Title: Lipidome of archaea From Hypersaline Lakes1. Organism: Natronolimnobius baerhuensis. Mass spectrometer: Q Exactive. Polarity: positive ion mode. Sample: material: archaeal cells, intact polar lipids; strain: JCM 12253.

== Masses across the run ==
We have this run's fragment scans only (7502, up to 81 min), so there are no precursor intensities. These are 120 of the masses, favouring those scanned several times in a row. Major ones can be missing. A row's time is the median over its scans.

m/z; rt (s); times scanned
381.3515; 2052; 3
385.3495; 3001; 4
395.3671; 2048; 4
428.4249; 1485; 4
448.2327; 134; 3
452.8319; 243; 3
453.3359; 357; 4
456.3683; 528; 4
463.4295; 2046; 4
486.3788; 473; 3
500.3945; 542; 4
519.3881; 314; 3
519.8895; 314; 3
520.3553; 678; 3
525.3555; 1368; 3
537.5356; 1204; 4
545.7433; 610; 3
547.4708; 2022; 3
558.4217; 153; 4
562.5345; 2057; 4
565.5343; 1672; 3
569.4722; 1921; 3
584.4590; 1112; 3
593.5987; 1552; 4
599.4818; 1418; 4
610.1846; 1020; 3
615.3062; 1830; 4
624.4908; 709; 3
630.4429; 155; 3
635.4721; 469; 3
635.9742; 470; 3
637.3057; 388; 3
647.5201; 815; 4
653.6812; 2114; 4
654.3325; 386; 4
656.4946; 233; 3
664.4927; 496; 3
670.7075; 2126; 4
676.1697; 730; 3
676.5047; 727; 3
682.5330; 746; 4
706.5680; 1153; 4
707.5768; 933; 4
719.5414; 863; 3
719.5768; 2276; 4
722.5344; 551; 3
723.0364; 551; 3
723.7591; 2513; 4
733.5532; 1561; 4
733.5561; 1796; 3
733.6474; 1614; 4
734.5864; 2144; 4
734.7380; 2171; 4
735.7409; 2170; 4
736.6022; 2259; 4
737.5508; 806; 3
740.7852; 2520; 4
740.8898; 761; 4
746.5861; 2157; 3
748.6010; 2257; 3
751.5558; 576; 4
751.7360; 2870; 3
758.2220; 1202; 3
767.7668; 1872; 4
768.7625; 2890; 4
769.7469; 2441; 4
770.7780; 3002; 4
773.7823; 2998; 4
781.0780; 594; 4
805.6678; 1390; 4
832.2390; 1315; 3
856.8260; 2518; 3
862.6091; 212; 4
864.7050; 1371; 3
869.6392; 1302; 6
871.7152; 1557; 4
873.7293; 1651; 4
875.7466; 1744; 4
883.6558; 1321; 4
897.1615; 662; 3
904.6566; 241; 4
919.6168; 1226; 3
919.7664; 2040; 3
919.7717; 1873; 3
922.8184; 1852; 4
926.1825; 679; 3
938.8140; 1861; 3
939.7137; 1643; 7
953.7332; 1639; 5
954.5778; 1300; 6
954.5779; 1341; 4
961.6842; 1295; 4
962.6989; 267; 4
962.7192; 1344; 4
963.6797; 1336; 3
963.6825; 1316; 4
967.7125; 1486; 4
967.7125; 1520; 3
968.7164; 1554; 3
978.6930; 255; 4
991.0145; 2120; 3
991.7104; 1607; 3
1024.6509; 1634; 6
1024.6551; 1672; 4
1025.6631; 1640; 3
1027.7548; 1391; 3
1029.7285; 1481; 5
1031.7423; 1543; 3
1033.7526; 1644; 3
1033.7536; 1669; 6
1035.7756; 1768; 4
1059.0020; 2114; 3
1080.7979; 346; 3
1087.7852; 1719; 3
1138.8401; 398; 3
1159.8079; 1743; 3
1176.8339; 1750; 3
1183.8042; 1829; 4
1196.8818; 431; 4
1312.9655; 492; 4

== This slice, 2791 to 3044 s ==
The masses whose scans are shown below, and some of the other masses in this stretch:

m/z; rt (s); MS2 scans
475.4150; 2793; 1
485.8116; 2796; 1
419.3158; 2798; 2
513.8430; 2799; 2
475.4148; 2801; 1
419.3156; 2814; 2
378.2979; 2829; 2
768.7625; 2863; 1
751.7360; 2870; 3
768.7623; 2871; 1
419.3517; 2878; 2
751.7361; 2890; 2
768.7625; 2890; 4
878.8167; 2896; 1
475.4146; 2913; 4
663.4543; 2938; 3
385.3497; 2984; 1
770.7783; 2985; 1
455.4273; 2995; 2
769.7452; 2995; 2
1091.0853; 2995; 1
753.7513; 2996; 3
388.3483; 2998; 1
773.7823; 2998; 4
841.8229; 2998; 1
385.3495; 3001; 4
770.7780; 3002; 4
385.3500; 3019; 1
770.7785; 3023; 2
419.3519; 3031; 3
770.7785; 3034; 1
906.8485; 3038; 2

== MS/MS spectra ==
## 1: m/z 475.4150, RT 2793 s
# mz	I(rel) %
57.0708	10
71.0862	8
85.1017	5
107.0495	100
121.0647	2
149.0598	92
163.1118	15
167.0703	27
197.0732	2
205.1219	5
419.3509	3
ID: [M+H]+ of C31H54O3; probably octadecyl 3-(3-tert-butyl-4-hydroxyphenyl)propanoate, CCCCCCCCCCCCCCCCCCOC(=O)CCc1ccc(O)c(C(C)(C)C)c1 or a near isomer. Likely class: Fatty Acyls.
Annotated peaks:
- 57.0708 C4H9+
- 71.0862 C5H11+
- 85.1017 C6H13+
- 107.0495 C7H7O+
- 149.0598 C9H9O2+
- 163.1118 C11H15O+
- 167.0703 C9H11O3+

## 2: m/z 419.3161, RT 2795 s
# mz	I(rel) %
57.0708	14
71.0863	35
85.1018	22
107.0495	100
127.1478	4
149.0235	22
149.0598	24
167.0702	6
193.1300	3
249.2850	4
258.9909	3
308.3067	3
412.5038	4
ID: Likely formula C26H42O4 ([M+H]+, ion C26H43O4+).
Annotated peaks:
- 57.0708 C4H9+
- 71.0863 C5H11+
- 85.1018 C6H13+
- 107.0495 C7H7O+
- 127.1478 C9H19+
- 149.0235 C8H5O3+
- 149.0598 C9H9O2+
- 167.0702 C9H11O3+

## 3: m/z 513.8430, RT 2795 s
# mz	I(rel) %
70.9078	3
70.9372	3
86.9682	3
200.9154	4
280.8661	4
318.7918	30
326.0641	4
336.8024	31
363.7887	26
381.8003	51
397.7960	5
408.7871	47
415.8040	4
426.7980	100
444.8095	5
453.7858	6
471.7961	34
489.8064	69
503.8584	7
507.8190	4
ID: Reads as inorganic or metal-containing ion.

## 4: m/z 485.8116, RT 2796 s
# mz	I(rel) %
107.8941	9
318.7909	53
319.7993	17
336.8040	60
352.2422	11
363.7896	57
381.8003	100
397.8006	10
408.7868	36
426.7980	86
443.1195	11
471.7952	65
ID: Reads as inorganic or metal-containing ion.

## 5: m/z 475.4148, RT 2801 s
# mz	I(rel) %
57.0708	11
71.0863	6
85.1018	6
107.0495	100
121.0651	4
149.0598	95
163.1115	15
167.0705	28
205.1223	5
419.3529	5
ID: Composition C31H55O3+; not identified further.
Annotated peaks:
- 57.0708 C4H9+
- 71.0863 C5H11+
- 85.1018 C6H13+
- 107.0495 C7H7O+
- 149.0598 C9H9O2+
- 163.1115 C11H15O+
- 167.0705 C9H11O3+
- 205.1223 C13H17O2+
- 419.3529 C27H47O3+ (C4H8 lost)

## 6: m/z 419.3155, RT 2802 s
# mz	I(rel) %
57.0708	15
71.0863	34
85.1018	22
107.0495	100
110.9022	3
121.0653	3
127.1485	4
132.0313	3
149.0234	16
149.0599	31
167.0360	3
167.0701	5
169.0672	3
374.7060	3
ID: Likely formula C26H42O4 ([M+H]+, ion C26H43O4+).
Annotated peaks:
- 57.0708 C4H9+
- 71.0863 C5H11+
- 85.1018 C6H13+
- 107.0495 C7H7O+
- 149.0234 C8H5O3+
- 149.0599 C9H9O2+
- 167.0701 C9H11O3+

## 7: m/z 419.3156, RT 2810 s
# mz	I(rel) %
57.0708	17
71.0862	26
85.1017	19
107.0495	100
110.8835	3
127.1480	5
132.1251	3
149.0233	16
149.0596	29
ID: Likely formula C26H42O4 ([M+H]+, ion C26H43O4+).
Annotated peaks:
- 57.0708 C4H9+
- 71.0862 C5H11+
- 85.1017 C6H13+
- 107.0495 C7H7O+
- 127.1480 C9H19+
- 149.0233 C8H5O3+
- 149.0596 C9H9O2+

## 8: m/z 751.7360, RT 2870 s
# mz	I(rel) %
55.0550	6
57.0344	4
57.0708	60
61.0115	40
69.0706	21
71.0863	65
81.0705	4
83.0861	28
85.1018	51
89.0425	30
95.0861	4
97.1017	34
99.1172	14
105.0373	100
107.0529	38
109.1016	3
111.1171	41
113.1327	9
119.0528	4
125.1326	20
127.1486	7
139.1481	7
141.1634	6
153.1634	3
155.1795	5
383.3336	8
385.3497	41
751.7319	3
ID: Fragments with one fitting formula: 155.1795 C11H23+, 127.1486 C9H19+, 125.1326 C9H17+, 113.1327 C8H17+, 111.1171 C8H15+, 99.1172 C7H15+, 97.1017 C7H13+, 85.1018 C6H13+, 83.0861 C6H11+, 71.0863 C5H11+, 69.0706 C5H9+, 55.0550 C4H7+.

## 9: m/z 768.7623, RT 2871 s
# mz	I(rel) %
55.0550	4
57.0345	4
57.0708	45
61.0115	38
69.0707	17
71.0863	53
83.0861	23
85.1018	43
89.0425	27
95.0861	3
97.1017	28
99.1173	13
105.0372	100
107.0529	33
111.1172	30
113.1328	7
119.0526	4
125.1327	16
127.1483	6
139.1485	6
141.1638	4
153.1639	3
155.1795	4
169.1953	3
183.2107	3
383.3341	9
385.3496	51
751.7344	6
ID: Fragments with one fitting formula: 139.1485 C10H19+, 127.1483 C9H19+, 125.1327 C9H17+, 113.1328 C8H17+, 111.1172 C8H15+, 99.1173 C7H15+, 97.1017 C7H13+, 85.1018 C6H13+, 83.0861 C6H11+, 71.0863 C5H11+, 69.0707 C5H9+.

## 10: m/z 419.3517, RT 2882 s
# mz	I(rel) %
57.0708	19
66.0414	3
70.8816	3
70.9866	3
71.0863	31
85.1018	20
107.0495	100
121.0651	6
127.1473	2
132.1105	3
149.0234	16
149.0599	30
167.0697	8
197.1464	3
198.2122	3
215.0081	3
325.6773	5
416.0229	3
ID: Likely formula C27H46O3 ([M+H]+, ion C27H47O3+). Likely class: Fatty Acyls.
Ranked candidates for C27H46O3 [M+H]+:
- octadecyl 3-(4-hydroxyphenyl)propanoate, CCCCCCCCCCCCCCCCCCOC(=O)CCc1ccc(O)cc1 (29%)
- not listed (71%)
Annotated peaks:
- 57.0708 C4H9+
- 71.0863 C5H11+
- 85.1018 C6H13+
- 107.0495 C7H7O+
- 121.0651 C8H9O+
- 149.0599 C9H9O2+

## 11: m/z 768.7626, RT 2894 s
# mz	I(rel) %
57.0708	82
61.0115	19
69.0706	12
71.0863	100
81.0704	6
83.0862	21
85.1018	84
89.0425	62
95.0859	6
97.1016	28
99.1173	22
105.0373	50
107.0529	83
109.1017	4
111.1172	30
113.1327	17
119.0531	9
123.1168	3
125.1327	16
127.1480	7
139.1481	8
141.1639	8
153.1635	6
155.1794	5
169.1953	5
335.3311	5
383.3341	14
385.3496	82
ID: Fragments with one fitting formula: 141.1639 C10H21+, 125.1327 C9H17+, 113.1327 C8H17+, 111.1172 C8H15+, 99.1173 C7H15+, 97.1016 C7H13+, 95.0859 C7H11+, 85.1018 C6H13+, 83.0862 C6H11+, 81.0704 C6H9+, 71.0863 C5H11+, 69.0706 C5H9+.

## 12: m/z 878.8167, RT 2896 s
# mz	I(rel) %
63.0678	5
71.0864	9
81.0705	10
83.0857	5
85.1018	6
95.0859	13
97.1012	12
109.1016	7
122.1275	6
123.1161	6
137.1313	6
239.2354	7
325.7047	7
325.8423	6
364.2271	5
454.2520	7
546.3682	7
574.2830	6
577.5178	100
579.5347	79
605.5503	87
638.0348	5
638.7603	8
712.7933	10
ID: [M+NH4]+ of TG 52:1, C55H104O6 (rule-based lipid annotation).
Annotated peaks:
- 71.0864 C5H11+
- 81.0705 C6H9+
- 83.0857 C6H11+
- 85.1018 C6H13+
- 95.0859 C7H11+
- 97.1012 C7H13+
- 109.1016 C8H13+

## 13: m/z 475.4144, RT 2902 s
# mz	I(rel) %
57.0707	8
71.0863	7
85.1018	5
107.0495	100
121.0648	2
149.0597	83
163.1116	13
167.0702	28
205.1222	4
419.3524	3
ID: [M+H]+ of C31H54O3; probably octadecyl 3-(3-tert-butyl-4-hydroxyphenyl)propanoate, CCCCCCCCCCCCCCCCCCOC(=O)CCc1ccc(O)c(C(C)(C)C)c1 or a near isomer. Likely class: Fatty Acyls.
Annotated peaks:
- 57.0707 C4H9+
- 71.0863 C5H11+
- 85.1018 C6H13+
- 107.0495 C7H7O+
- 149.0597 C9H9O2+
- 163.1116 C11H15O+
- 167.0702 C9H11O3+
- 205.1222 C13H17O2+

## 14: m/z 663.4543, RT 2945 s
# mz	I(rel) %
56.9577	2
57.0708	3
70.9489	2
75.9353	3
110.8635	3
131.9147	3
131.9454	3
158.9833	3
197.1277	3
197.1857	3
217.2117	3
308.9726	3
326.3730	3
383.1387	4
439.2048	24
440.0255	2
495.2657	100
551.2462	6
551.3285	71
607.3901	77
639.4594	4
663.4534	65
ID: Ion formula probably C42H64O4P+. The call may need more than this one scan.

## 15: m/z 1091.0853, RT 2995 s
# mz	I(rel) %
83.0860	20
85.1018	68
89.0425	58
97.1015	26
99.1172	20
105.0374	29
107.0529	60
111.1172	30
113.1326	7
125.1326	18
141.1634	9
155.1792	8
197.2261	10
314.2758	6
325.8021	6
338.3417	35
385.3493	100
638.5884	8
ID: Fragments with one fitting formula: 125.1326 C9H17+, 113.1326 C8H17+, 111.1172 C8H15+, 99.1172 C7H15+, 97.1015 C7H13+, 85.1018 C6H13+, 83.0860 C6H11+.

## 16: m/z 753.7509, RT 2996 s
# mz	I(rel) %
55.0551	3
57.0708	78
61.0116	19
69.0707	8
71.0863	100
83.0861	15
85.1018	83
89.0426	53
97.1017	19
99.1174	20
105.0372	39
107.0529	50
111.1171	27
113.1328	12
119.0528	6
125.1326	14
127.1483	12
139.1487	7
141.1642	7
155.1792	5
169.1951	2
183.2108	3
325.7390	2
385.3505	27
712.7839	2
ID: Fragments with one fitting formula: 141.1642 C10H21+, 139.1487 C10H19+, 127.1483 C9H19+, 125.1326 C9H17+, 113.1328 C8H17+, 111.1171 C8H15+, 99.1174 C7H15+, 97.1017 C7H13+, 85.1018 C6H13+, 83.0861 C6H11+, 71.0863 C5H11+.

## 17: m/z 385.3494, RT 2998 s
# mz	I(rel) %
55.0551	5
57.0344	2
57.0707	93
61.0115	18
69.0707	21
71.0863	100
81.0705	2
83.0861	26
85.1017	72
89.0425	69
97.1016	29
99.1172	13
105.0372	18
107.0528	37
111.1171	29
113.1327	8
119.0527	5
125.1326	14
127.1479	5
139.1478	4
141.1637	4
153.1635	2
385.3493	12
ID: Ion formula probably C23H46NO3+. What was isolated is the M+1 isotope of that ion.

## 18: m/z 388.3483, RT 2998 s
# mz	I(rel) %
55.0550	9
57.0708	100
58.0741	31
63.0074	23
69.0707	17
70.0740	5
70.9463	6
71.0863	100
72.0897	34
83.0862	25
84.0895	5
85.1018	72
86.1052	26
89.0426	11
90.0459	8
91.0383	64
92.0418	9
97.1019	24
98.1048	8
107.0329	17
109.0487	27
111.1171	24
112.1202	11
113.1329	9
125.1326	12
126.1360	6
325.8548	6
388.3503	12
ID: Fragments with one fitting formula: 125.1326 C9H17+, 113.1329 C8H17+, 111.1171 C8H15+, 97.1019 C7H13+, 85.1018 C6H13+, 83.0862 C6H11+, 71.0863 C5H11+, 69.0707 C5H9+, 55.0550 C4H7+.

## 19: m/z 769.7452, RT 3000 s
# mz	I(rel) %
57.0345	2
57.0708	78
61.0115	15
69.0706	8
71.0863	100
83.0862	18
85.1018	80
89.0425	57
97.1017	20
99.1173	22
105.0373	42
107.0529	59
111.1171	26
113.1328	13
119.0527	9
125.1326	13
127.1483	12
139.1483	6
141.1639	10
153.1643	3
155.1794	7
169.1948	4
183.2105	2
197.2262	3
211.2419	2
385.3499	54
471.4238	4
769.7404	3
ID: Fragments with one fitting formula: 141.1639 C10H21+, 139.1483 C10H19+, 127.1483 C9H19+, 125.1326 C9H17+, 113.1328 C8H17+, 111.1171 C8H15+, 99.1173 C7H15+, 97.1017 C7H13+, 85.1018 C6H13+, 83.0862 C6H11+, 71.0863 C5H11+, 69.0706 C5H9+.

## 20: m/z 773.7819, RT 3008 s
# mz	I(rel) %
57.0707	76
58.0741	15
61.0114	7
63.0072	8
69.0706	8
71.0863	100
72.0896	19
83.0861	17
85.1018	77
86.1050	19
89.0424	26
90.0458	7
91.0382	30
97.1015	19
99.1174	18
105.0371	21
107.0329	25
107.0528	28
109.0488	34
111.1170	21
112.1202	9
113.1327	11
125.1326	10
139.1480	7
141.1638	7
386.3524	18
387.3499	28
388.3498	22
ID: Fragments with one fitting formula: 141.1638 C10H21+, 125.1326 C9H17+, 113.1327 C8H17+, 111.1170 C8H15+, 99.1174 C7H15+, 97.1015 C7H13+, 85.1018 C6H13+, 83.0861 C6H11+, 71.0863 C5H11+, 69.0706 C5H9+.

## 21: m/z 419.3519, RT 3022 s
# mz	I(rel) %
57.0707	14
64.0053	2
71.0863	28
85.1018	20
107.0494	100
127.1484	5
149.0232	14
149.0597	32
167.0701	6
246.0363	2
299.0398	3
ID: Likely formula C27H46O3 ([M+H]+, ion C27H47O3+).
Ranked candidates for C27H46O3 [M+H]+:
- octadecyl 3-(4-hydroxyphenyl)propanoate, CCCCCCCCCCCCCCCCCCOC(=O)CCc1ccc(O)cc1 (29%)
- not listed (71%)
Annotated peaks:
- 57.0707 C4H9+
- 71.0863 C5H11+
- 85.1018 C6H13+
- 107.0494 C7H7O+
- 127.1484 C9H19+
- 149.0597 C9H9O2+
- 167.0701 C9H11O3+

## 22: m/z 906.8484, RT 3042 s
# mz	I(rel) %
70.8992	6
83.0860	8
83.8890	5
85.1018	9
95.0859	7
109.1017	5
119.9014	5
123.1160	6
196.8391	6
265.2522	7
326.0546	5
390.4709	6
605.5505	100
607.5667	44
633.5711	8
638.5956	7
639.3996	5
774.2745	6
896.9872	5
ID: Level 3: TG 54:1 | C57H108O6 | [M+NH4]+. Only the total of carbons and double bonds is known.
Annotated peaks:
- 83.0860 C6H11+
- 85.1018 C6H13+
- 95.0859 C7H11+
- 109.1017 C8H13+
- 607.5667 C39H75O4+

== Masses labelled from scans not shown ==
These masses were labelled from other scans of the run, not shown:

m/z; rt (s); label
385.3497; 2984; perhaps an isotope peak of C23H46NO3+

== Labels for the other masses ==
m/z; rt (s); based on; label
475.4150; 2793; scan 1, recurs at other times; likely octadecyl 3-(3-tert-butyl-4-hydroxyphenyl)propanoate or an isomer, C31H54O3 [M+H]+, usually a lab contaminant (perhaps background, or a peak's tail)
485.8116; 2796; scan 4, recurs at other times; probably an inorganic or metal-containing ion (perhaps background, or a peak's tail)
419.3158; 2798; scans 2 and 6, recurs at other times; probably C26H42O4 [M+H]+ (perhaps background, or a peak's tail)
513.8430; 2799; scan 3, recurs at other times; probably an inorganic or metal-containing ion (perhaps background, or a peak's tail)
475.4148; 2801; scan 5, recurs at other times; C31H55O3+ (perhaps background, or a peak's tail)
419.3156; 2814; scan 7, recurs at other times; probably C26H42O4 [M+H]+ (perhaps background, or a peak's tail)
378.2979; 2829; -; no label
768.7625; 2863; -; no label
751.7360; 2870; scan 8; no label
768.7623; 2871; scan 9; no label
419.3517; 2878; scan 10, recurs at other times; probably C27H46O3 [M+H]+ (perhaps background, or a peak's tail)
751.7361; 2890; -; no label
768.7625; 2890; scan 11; no label
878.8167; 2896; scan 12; TG 52:1, C55H104O6 [M+NH4]+
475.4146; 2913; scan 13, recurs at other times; likely octadecyl 3-(3-tert-butyl-4-hydroxyphenyl)propanoate or an isomer, C31H54O3 [M+H]+, usually a lab contaminant (perhaps background, or a peak's tail)
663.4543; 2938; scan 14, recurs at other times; tentatively C42H64O4P+ (perhaps background, or a peak's tail)
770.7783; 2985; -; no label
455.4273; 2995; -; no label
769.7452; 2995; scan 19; no label
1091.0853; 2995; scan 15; no label
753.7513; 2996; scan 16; no label
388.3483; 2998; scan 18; no label
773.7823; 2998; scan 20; no label
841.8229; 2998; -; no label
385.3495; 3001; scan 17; perhaps an isotope peak of C23H46NO3+
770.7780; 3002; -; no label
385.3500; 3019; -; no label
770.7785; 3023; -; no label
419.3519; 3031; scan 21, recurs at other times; probably C27H46O3 [M+H]+ (perhaps background, or a peak's tail)
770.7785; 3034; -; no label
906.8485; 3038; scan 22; TG 54:1, C57H108O6 [M+NH4]+